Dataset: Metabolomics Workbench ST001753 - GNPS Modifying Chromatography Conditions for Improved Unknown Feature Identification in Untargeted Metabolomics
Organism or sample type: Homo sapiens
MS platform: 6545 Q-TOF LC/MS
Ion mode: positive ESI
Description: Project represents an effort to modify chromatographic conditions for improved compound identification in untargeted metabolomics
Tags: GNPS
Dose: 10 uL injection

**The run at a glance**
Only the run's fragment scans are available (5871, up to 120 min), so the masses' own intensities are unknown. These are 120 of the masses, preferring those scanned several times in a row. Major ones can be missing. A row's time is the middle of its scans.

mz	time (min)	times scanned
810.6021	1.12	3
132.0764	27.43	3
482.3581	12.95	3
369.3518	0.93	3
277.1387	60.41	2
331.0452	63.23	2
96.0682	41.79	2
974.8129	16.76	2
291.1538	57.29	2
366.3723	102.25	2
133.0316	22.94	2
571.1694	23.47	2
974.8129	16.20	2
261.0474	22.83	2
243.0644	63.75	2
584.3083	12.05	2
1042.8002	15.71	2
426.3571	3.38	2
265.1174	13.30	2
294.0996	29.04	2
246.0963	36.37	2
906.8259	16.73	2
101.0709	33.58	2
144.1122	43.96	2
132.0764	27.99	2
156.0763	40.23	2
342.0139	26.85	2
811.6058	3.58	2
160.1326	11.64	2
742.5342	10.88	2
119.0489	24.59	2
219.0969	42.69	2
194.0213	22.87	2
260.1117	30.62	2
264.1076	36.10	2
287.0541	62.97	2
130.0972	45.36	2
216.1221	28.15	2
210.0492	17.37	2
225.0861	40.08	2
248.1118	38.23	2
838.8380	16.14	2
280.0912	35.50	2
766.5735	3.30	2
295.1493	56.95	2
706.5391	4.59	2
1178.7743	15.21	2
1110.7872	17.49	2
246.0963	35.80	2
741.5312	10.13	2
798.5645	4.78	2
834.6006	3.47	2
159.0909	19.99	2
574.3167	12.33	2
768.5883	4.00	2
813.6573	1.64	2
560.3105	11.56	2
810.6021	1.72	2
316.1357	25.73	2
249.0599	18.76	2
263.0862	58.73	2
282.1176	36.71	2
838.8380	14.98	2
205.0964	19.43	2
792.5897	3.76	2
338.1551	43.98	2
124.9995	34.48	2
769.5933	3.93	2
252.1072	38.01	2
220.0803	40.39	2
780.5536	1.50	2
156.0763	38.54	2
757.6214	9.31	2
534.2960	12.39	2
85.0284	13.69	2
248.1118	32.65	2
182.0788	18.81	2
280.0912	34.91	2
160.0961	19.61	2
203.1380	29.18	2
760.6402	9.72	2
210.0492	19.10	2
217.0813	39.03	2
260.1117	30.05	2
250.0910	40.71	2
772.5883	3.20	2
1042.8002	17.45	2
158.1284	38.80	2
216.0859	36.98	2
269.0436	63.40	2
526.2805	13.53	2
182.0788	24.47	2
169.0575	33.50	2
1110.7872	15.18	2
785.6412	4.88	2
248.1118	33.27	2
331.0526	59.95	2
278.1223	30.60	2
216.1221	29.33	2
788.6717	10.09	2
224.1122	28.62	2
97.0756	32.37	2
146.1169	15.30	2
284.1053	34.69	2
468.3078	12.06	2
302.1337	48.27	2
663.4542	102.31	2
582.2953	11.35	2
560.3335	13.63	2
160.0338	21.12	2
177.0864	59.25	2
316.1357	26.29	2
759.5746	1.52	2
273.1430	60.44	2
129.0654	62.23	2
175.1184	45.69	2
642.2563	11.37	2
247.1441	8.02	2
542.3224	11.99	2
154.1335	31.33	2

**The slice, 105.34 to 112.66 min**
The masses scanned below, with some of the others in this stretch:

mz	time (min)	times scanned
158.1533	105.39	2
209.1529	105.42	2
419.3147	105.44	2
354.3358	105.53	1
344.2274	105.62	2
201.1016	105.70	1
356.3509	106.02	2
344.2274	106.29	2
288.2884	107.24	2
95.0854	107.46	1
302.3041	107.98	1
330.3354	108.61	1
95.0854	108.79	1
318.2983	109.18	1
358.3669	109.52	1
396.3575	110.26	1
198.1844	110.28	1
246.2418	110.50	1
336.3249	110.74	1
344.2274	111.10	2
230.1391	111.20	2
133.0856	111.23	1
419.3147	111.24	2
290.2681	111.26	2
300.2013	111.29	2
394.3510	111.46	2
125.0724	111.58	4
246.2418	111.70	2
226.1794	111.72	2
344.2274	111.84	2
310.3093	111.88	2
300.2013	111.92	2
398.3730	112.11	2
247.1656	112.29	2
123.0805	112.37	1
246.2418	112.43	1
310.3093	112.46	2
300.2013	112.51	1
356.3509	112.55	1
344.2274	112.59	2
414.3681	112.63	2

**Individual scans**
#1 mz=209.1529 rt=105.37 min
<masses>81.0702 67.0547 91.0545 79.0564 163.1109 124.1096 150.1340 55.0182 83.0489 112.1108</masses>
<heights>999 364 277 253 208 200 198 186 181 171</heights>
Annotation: Ion formula C13H21O2+; adduct and structure open.
Peaks:
163.1109 = C11H15O+ (loss of C2H6O)
91.0545 = C7H7+ (loss of C6H14O2)
83.0489 = C5H7O+ (loss of C8H14O)
81.0702 = C6H9+ (loss of C7H12O2)
67.0547 = C5H7+ (loss of C8H14O2)
55.0182 = C3H3O+ (loss of C10H18O)

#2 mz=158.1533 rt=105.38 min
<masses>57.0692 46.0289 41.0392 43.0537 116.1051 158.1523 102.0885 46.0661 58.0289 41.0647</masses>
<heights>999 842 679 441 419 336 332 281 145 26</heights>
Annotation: C9H20NO+; most likely C9H19NO as [M+H]+. No structure assigned.
Peaks:
158.1523 = C9H20NO+ (precursor)
58.0289 = C2H4NO+ (loss of C7H16)
57.0692 = C4H9+ (loss of C5H11NO)
46.0661 = C2H8N+ (loss of C7H12O)
46.0289 = CH4NO+ (loss of C8H16)
43.0537 = C3H7+ (loss of C6H13NO)
41.0392 = C3H5+ (loss of C6H15NO)

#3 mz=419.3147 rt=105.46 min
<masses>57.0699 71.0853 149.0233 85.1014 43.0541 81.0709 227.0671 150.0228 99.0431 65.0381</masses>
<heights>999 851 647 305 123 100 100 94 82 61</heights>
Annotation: C26H42O4, seen as [M+H]+. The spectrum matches Diisononyl phthalate, CC(C)CCCCCCOC(=O)c1ccccc1C(=O)OCCCCCCC(C)C (MSI level 2). Alternative with the same formula: Bis(3,5,5-trimethylhexyl) phthalate (CC(CCOC(=O)c1ccccc1C(=O)OCCC(C)CC(C)(C)C)CC(C)(C)C).
Peaks:
149.0233 = C8H5O3+
85.1014 = C6H13+
71.0853 = C5H11+
65.0381 = C5H5+
57.0699 = C4H9+

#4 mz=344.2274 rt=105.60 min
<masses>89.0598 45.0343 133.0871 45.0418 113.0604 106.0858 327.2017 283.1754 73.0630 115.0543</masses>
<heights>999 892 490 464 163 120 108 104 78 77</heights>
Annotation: Best structure, with high confidence: heptaethylene glycol, OCCOCCOCCOCCOCCOCCOCCO (C14H30O8, [M+NH4]+).
Peaks:
327.2017 = C14H31O8+ (loss of NH3)
283.1754 = C12H27O7+ from *OCCOCCOCCOCCOCCOCCO
115.0543 = C9H7+
113.0604 = C6H9O2+
89.0598 = C4H9O2+ from *CCOCCO
45.0343 = C2H5O+
Possible structures for C14H30O8 [M+NH4]+ (probability):
heptaethylene glycol, OCCOCCOCCOCCOCCOCCOCCO 94%
something else 6%

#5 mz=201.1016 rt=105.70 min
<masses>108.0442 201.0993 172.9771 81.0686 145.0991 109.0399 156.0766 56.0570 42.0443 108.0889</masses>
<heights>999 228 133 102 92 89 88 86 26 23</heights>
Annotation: Tentative formulas, best first: C12H13N2O+, score 0.51. The first would be C12H12N2O as [M+H]+. Under C12H13N2O+: assigned product ions: 109.0399 C5H5N2O+, 108.0442 C6H6NO+.

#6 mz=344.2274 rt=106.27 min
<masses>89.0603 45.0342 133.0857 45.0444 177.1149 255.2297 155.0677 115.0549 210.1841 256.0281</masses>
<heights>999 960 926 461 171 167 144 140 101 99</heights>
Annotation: Best structure, with high confidence: heptaethylene glycol, OCCOCCOCCOCCOCCOCCOCCO (C14H30O8, [M+NH4]+). Likely class: Organooxygen compounds.
Peaks:
210.1841 = C13H24NO+
177.1149 = C11H15NO+•
133.0857 = C6H13O3+ from *CCOCCOCCO
115.0549 = C9H7+
89.0603 = C4H9O2+ from *CCOCCO
45.0342 = C2H5O+
Possible structures for C14H30O8 [M+NH4]+ (probability):
heptaethylene glycol, OCCOCCOCCOCCOCCOCCOCCO 95%
something else 5%

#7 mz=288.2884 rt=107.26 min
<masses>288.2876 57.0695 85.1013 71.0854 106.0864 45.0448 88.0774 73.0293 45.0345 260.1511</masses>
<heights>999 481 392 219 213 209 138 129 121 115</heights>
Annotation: Ion formula C17H38NO2+; adduct and structure open.
Peaks:
288.2876 = C17H38NO2+ (precursor)
106.0864 = C4H12NO2+ (loss of C13H26)
85.1013 = C6H13+
73.0293 = C3H5O2+
71.0854 = C5H11+
57.0695 = C4H9+
45.0345 = C2H5O+

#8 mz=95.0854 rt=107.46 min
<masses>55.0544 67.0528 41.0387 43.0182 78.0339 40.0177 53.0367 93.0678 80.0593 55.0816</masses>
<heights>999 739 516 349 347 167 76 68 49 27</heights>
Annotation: Ion formula C7H11+; adduct and structure open. This scan alone may not settle the call.

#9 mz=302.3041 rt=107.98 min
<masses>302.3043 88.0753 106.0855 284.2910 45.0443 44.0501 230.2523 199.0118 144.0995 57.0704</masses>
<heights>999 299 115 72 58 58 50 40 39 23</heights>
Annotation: Ion formula C18H40NO2+; adduct and structure open.
Peaks:
302.3043 = C18H40NO2+ (precursor)
106.0855 = C4H12NO2+ (loss of C14H28)
88.0753 = C4H10NO+
57.0704 = C4H9+
44.0501 = C2H6N+

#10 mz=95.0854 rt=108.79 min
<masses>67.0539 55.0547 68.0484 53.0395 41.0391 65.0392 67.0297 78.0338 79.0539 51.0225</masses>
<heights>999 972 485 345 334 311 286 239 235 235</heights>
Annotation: Ion formula C7H11+; adduct and structure open.
Peaks:
79.0539 = C6H7+ (loss of CH4)
67.0539 = C5H7+ (loss of C2H4)
65.0392 = C5H5+ (loss of C2H6)
55.0547 = C4H7+ (loss of C3H4)
53.0395 = C4H5+ (loss of C3H6)
51.0225 = C4H3+ (loss of C3H8)
41.0391 = C3H5+ (loss of C4H6)

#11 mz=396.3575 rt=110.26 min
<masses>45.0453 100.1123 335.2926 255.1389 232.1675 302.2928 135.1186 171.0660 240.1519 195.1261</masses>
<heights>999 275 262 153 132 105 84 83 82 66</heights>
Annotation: By mass alone: 100.1123 C6H14N+. Tentative formulas, best first: C23H46N3O2+, score 0.35.

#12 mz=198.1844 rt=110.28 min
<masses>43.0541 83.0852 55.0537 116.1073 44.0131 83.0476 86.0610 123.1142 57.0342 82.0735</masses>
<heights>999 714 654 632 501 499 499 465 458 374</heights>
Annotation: C12H24NO+; most likely C12H23NO as [M+H]+. No structure assigned.
Peaks:
116.1073 = C6H14NO+ (loss of C6H10)
86.0610 = C4H8NO+ (loss of C8H16)
83.0852 = C6H11+ (loss of C6H13NO)
57.0342 = C3H5O+ (loss of C9H19N)
55.0537 = C4H7+ (loss of C8H17NO)
44.0131 = CH2NO+ (loss of C11H22)
43.0541 = C3H7+ (loss of C9H17NO)
Possible structures for C12H23NO [M+H]+ (probability):
Azacyclotridecan-2-one, O=C1CCCCCCCCCCCN1 48%
something else 52%

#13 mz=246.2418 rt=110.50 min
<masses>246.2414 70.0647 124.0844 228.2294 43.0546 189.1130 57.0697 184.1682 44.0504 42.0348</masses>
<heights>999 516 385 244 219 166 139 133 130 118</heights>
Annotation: Ion formula C14H32NO2+; adduct and structure open.
Peaks:
246.2414 = C14H32NO2+ (precursor)
184.1682 = C11H22NO+
57.0697 = C4H9+ (loss of C10H23NO2)
43.0546 = C3H7+

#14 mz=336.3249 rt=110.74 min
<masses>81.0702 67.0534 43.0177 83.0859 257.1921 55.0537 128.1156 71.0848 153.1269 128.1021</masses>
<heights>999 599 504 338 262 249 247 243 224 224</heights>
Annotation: Ion formula C22H42NO+; adduct and structure open.
Peaks:
153.1269 = C10H17O+ (loss of C12H25N)
83.0859 = C6H11+
81.0702 = C6H9+
71.0848 = C5H11+
67.0534 = C5H7+
55.0537 = C4H7+
43.0177 = C2H3O+

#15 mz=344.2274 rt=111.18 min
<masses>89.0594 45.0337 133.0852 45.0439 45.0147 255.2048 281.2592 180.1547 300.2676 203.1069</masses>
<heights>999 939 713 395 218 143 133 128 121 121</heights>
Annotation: [M+NH4]+ of C14H30O8, probably heptaethylene glycol, OCCOCCOCCOCCOCCOCCOCCO. Likely class: Organooxygen compounds. This scan alone may not settle the call.
Peaks:
133.0852 = C6H13O3+ from *CCOCCOCCO
89.0594 = C4H9O2+ from *CCOCCO
45.0337 = C2H5O+
Possible structures for C14H30O8 [M+NH4]+ (probability):
heptaethylene glycol, OCCOCCOCCOCCOCCOCCOCCO 81%
something else 19%

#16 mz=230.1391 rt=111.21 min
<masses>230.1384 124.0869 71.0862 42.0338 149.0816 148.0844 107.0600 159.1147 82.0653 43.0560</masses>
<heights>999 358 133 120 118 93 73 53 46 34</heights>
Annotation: Best ion formula, uncertain: C12H16N5+.
Peaks:
230.1384 = C12H16N5+ (precursor)
149.0816 = C7H9N4+ (loss of C5H7N)
124.0869 = C6H10N3+ (loss of C6H6N2)
107.0600 = C6H7N2+ (loss of C6H9N3)
82.0653 = C5H8N+ (loss of C7H8N4)
71.0862 = C5H11+ (loss of C7H5N5)
42.0338 = C2H4N+ (loss of C10H12N4)

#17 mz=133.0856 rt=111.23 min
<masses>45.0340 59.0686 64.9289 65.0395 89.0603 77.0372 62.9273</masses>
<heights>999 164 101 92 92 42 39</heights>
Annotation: Ion formula C6H13O3+; adduct and structure open. May be an in-source fragment.
Peaks:
89.0603 = C4H9O2+ (loss of C2H4O)
65.0395 = C5H5+
45.0340 = C2H5O+ (loss of C4H8O2)

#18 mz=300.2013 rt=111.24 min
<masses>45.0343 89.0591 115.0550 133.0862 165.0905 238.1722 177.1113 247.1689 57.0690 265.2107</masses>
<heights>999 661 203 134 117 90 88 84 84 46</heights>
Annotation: [M+NH4]+ of C12H26O7, probably Hexaethylene glycol, OCCOCCOCCOCCOCCOCCO.
Peaks:
165.0905 = C10H13O2+
133.0862 = C6H13O3+ from *CCOCCOCCO
115.0550 = C9H7+
89.0591 = C4H9O2+ from *CCOCCO
57.0690 = C4H9+
45.0343 = C2H5O+
Possible structures for C12H26O7 [M+NH4]+ (probability):
Hexaethylene glycol, OCCOCCOCCOCCOCCOCCO 88%
something else 12%

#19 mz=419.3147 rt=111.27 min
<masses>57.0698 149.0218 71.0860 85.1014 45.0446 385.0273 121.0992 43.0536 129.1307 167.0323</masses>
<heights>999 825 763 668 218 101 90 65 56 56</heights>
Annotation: Tentatively Diisononyl phthalate, CC(C)CCCCCCOC(=O)c1ccccc1C(=O)OCCCCCCC(C)C or a related isomer (C26H42O4, [M+H]+). Likely class: Benzene and substituted derivatives. This scan alone may not settle the call.
Peaks:
85.1014 = C6H13+
71.0860 = C5H11+
57.0698 = C4H9+
43.0536 = C3H7+

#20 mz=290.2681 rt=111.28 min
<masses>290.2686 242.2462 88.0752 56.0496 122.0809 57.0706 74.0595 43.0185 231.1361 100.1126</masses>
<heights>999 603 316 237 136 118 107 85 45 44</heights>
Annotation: Tentatively N,N-bis(2-hydroxyethyl)dodecan-1-amine oxide, CCCCCCCCCCCC[N+]([O-])(CCO)CCO or a related isomer (C16H35NO3, [M+H]+). Likely class: Organonitrogen compounds.
Peaks:
290.2686 = C16H36NO3+ (precursor)
242.2462 = C15H32NO+ (loss of CH4O2)
122.0809 = C4H12NO3+ (loss of C12H24)
100.1126 = C6H14N+ (loss of C10H22O3)
88.0752 = C4H10NO+
74.0595 = C3H8NO+
57.0706 = C4H9+
56.0496 = C3H6N+
43.0185 = C2H3O+
Possible structures for C16H35NO3 [M+H]+ (probability):
N,N-bis(2-hydroxyethyl)dodecan-1-amine oxide, CCCCCCCCCCCC[N+]([O-])(CCO)CCO 30%
something else 70%

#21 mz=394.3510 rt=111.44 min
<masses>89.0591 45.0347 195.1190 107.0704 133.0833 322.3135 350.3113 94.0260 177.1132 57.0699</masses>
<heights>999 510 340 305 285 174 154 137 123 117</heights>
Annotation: C21H48NO5+; most likely C21H44O5 as [M+NH4]+. No structure assigned. Likely class: Organooxygen compounds. This scan alone may not settle the call.
Peaks:
107.0704 = C4H11O3+
57.0699 = C4H9+
Possible structures for C21H44O5 [M+NH4]+ (probability):
2-[2-[2-(2-tridecoxyethoxy)ethoxy]ethoxy]ethanol, CCCCCCCCCCCCCOCCOCCOCCOCCO 12%
2-[2-[2-(2-tridecan-7-yloxyethoxy)ethoxy]ethoxy]ethanol, CCCCCCC(CCCCCC)OCCOCCOCCOCCO 6%
CCCCCCCCCCCC(C)OCCOCCOCCOCCO (in silico) 4%
something else 78%

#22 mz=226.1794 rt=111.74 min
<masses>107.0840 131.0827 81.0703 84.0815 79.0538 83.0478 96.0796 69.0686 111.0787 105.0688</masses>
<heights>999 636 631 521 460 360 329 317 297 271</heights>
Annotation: Ion formula C13H24NO2+; adduct and structure open. This scan alone may not settle the call.

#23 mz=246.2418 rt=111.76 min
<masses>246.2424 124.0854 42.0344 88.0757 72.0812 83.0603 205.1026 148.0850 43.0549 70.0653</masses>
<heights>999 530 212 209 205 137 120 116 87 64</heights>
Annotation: Best ion formula, uncertain: C14H32NO2+.

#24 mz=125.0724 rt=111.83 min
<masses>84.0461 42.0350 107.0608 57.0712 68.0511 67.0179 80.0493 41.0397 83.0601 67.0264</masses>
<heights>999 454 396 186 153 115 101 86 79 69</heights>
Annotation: By mass alone: 83.0601 C4H7N2+, 80.0493 C5H6N+, 41.0397 C3H5+.

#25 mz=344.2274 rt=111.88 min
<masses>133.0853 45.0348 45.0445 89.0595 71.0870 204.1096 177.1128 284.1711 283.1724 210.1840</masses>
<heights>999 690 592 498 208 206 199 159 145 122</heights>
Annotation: Ion formula C14H34NO8+; adduct and structure open. This scan alone may not settle the call.

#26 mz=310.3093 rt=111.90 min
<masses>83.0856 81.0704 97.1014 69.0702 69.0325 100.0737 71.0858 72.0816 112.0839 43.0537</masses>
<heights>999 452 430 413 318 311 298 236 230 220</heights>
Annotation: Ion formula C20H40NO+; adduct and structure open.
Peaks:
97.1014 = C7H13+
83.0856 = C6H11+
81.0704 = C6H9+
72.0816 = C4H10N+
71.0858 = C5H11+
69.0702 = C5H9+
69.0325 = C4H5O+
43.0537 = C3H7+

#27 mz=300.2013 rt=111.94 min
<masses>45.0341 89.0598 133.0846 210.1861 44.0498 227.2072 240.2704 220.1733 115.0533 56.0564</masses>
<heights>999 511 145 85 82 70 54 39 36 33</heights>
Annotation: [M+NH4]+ of C12H26O7, probably Hexaethylene glycol, OCCOCCOCCOCCOCCOCCO.
Peaks:
89.0598 = C4H9O2+ from *CCOCCO
45.0341 = C2H5O+
Possible structures for C12H26O7 [M+NH4]+ (probability):
Hexaethylene glycol, OCCOCCOCCOCCOCCOCCO 89%
something else 11%

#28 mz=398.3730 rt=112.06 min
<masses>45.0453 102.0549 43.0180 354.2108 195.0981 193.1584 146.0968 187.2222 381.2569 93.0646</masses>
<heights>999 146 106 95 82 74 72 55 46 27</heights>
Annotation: By mass alone: 146.0968 C10H12N+, 102.0549 C4H8NO2+, 43.0180 C2H3O+. Tentative formulas, best first: C23H48N3O2+, score 0.50.

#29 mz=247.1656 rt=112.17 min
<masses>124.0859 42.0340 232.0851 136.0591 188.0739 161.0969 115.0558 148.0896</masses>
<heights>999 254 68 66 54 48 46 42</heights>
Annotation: Best ion formula, uncertain: C12H19N6+. Another ion of the same compound would help confirm this.
Peaks:
124.0859 = C6H10N3+ (loss of C6H9N3)
42.0340 = C2H4N+

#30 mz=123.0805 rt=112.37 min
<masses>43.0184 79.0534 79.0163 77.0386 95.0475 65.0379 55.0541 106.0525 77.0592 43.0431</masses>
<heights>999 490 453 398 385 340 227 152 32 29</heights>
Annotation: Ion formula C8H11O+; adduct and structure open.
Peaks:
79.0534 = C6H7+ (loss of C2H4O)
77.0386 = C6H5+ (loss of C2H6O)
65.0379 = C5H5+ (loss of C3H6O)
55.0541 = C4H7+ (loss of C4H4O)
43.0184 = C2H3O+ (loss of C6H8)
Possible structures for C8H10O [M+H]+ (probability):
octa-3,5,7-trien-2-one, C=CC=CC=CC(C)=O 27%
1-[(1R,5S,6R)-6-bicyclo[3.1.0]hex-2-enyl]ethanone, CC(=O)C1C2C=CCC21 5%
1-cyclohexa-1,4-dien-1-ylethanone, CC(=O)C1=CCC=CC1 4%
something else 64%

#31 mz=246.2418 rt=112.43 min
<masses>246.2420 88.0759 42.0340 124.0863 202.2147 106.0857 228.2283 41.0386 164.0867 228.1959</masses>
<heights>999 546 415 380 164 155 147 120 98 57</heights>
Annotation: C14H32NO2+; most likely C14H31NO2 as [M+H]+. No structure assigned.
Peaks:
246.2420 = C14H32NO2+ (precursor)
106.0857 = C4H12NO2+ (loss of C10H20)
88.0759 = C4H10NO+ (loss of C10H22O)
42.0340 = C2H4N+
41.0386 = C3H5+
Possible structures (probability):
2-[decyl(2-hydroxyethyl)amino]ethanol, CCCCCCCCCCN(CCO)CCO as [M+H]+ 34%
Myristic acid, CCCCCCCCCCCCCC(=O)O as [M+NH4]+ 32%
something else 34%

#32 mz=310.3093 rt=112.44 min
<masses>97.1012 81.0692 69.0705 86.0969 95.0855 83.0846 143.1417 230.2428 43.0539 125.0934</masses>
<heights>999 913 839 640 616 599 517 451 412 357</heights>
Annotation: Tentatively the lipid FA 20:1 amide (C20H39NO, [M+H]+).
Peaks:
97.1012 = C7H13+
95.0855 = C7H11+
86.0969 = C5H12N+
83.0846 = C6H11+
81.0692 = C6H9+
69.0705 = C5H9+
43.0539 = C3H7+

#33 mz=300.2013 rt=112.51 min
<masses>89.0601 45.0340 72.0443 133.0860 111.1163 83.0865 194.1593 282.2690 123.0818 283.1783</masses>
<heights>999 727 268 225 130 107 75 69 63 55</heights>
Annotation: Ion formula C12H30NO7+; adduct and structure open.
Peaks:
133.0860 = C6H13O3+
111.1163 = C8H15+
89.0601 = C4H9O2+
83.0865 = C6H11+
45.0340 = C2H5O+

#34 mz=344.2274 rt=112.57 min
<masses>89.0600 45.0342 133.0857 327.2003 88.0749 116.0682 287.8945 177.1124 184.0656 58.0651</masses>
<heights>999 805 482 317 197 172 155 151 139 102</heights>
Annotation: Tentatively heptaethylene glycol, OCCOCCOCCOCCOCCOCCOCCO (C14H30O8, [M+NH4]+). Likely class: Organooxygen compounds.
Peaks:
327.2003 = C14H31O8+ (loss of NH3)
177.1124 = C8H17O4+
133.0857 = C6H13O3+
89.0600 = C4H9O2+
45.0342 = C2H5O+
Possible structures for C14H30O8 [M+NH4]+ (probability):
heptaethylene glycol, OCCOCCOCCOCCOCCOCCOCCO 50%
something else 50%

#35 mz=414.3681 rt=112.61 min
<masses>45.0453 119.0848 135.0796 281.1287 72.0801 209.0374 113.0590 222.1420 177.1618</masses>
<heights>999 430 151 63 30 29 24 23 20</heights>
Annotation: Tentative formulas, best first: C23H48N3O3+, score 0.71. The first would be C23H47N3O3 as [M+H]+. Under C23H48N3O3+: assigned ions: 135.0796 C9H11O+, 119.0848 C9H11+.

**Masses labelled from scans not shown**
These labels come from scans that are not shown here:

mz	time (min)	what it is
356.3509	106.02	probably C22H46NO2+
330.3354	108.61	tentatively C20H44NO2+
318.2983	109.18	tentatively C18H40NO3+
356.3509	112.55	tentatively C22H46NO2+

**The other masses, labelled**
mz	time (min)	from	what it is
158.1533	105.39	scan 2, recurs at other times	probably C9H19NO [M+H]+ (perhaps background, or a peak's tail)
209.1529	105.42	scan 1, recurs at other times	C13H21O2+ (perhaps background, or a peak's tail)
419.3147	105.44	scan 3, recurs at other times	putatively Diisononyl phthalate or an isomer, C26H42O4 [M+H]+, usually a lab contaminant (perhaps background, or a peak's tail)
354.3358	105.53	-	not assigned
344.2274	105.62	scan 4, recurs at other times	heptaethylene glycol, C14H30O8 [M+NH4]+, usually a lab contaminant (perhaps background, or a peak's tail)
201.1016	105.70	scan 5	not assigned
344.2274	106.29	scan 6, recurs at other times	heptaethylene glycol, C14H30O8 [M+NH4]+, usually a lab contaminant (perhaps background, or a peak's tail)
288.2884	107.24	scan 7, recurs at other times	C17H38NO2+ (perhaps background, or a peak's tail)
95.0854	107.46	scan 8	probably C7H11+
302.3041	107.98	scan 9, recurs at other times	C18H40NO2+ (perhaps background, or a peak's tail)
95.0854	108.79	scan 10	C7H11+
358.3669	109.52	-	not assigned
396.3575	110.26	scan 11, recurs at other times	not assigned (perhaps background, or a peak's tail)
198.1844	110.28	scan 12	probably C12H23NO [M+H]+
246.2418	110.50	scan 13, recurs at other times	C14H32NO2+ (perhaps background, or a peak's tail)
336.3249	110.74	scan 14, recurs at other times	C22H42NO+ (perhaps background, or a peak's tail)
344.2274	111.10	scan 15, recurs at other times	likely heptaethylene glycol, C14H30O8 [M+NH4]+, usually a lab contaminant (perhaps background, or a peak's tail)
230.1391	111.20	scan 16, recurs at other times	tentatively C12H16N5+ (perhaps background, or a peak's tail)
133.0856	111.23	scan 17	C6H13O3+
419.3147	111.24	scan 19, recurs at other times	tentatively Diisononyl phthalate or an isomer, C26H42O4 [M+H]+, usually a lab contaminant (perhaps background, or a peak's tail)
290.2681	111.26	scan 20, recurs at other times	tentatively N,N-bis(2-hydroxyethyl)dodecan-1-amine oxide or an isomer, C16H35NO3 [M+H]+, usually a lab contaminant (perhaps background, or a peak's tail)
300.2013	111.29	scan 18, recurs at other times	likely Hexaethylene glycol, C12H26O7 [M+NH4]+, usually a lab contaminant (perhaps background, or a peak's tail)
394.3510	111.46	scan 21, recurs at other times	probably C21H44O5 [M+NH4]+ (perhaps background, or a peak's tail)
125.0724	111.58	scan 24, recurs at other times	not assigned (perhaps background, or a peak's tail)
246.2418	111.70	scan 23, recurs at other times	tentatively C14H32NO2+ (perhaps background, or a peak's tail)
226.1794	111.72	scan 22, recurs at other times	probably C13H24NO2+ (perhaps background, or a peak's tail)
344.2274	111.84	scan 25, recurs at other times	probably C14H34NO8+ (perhaps background, or a peak's tail)
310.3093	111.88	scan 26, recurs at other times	C20H40NO+ (perhaps background, or a peak's tail)
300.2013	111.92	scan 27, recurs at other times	likely Hexaethylene glycol, C12H26O7 [M+NH4]+, usually a lab contaminant (perhaps background, or a peak's tail)
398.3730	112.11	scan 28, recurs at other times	not assigned (perhaps background, or a peak's tail)
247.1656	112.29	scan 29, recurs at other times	tentatively C12H19N6+ (perhaps background, or a peak's tail)
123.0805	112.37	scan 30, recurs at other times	C8H11O+ (perhaps background, or a peak's tail)
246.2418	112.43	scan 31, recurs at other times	probably C14H31NO2 [M+H]+ (perhaps background, or a peak's tail)
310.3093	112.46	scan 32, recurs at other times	tentatively FA 20:1 amide, C20H39NO [M+H]+ (perhaps background, or a peak's tail)
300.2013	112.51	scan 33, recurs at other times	C12H30NO7+ (perhaps background, or a peak's tail)
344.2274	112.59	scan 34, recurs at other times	tentatively heptaethylene glycol, C14H30O8 [M+NH4]+, usually a lab contaminant (perhaps background, or a peak's tail)
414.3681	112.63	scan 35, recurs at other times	not assigned (perhaps background, or a peak's tail)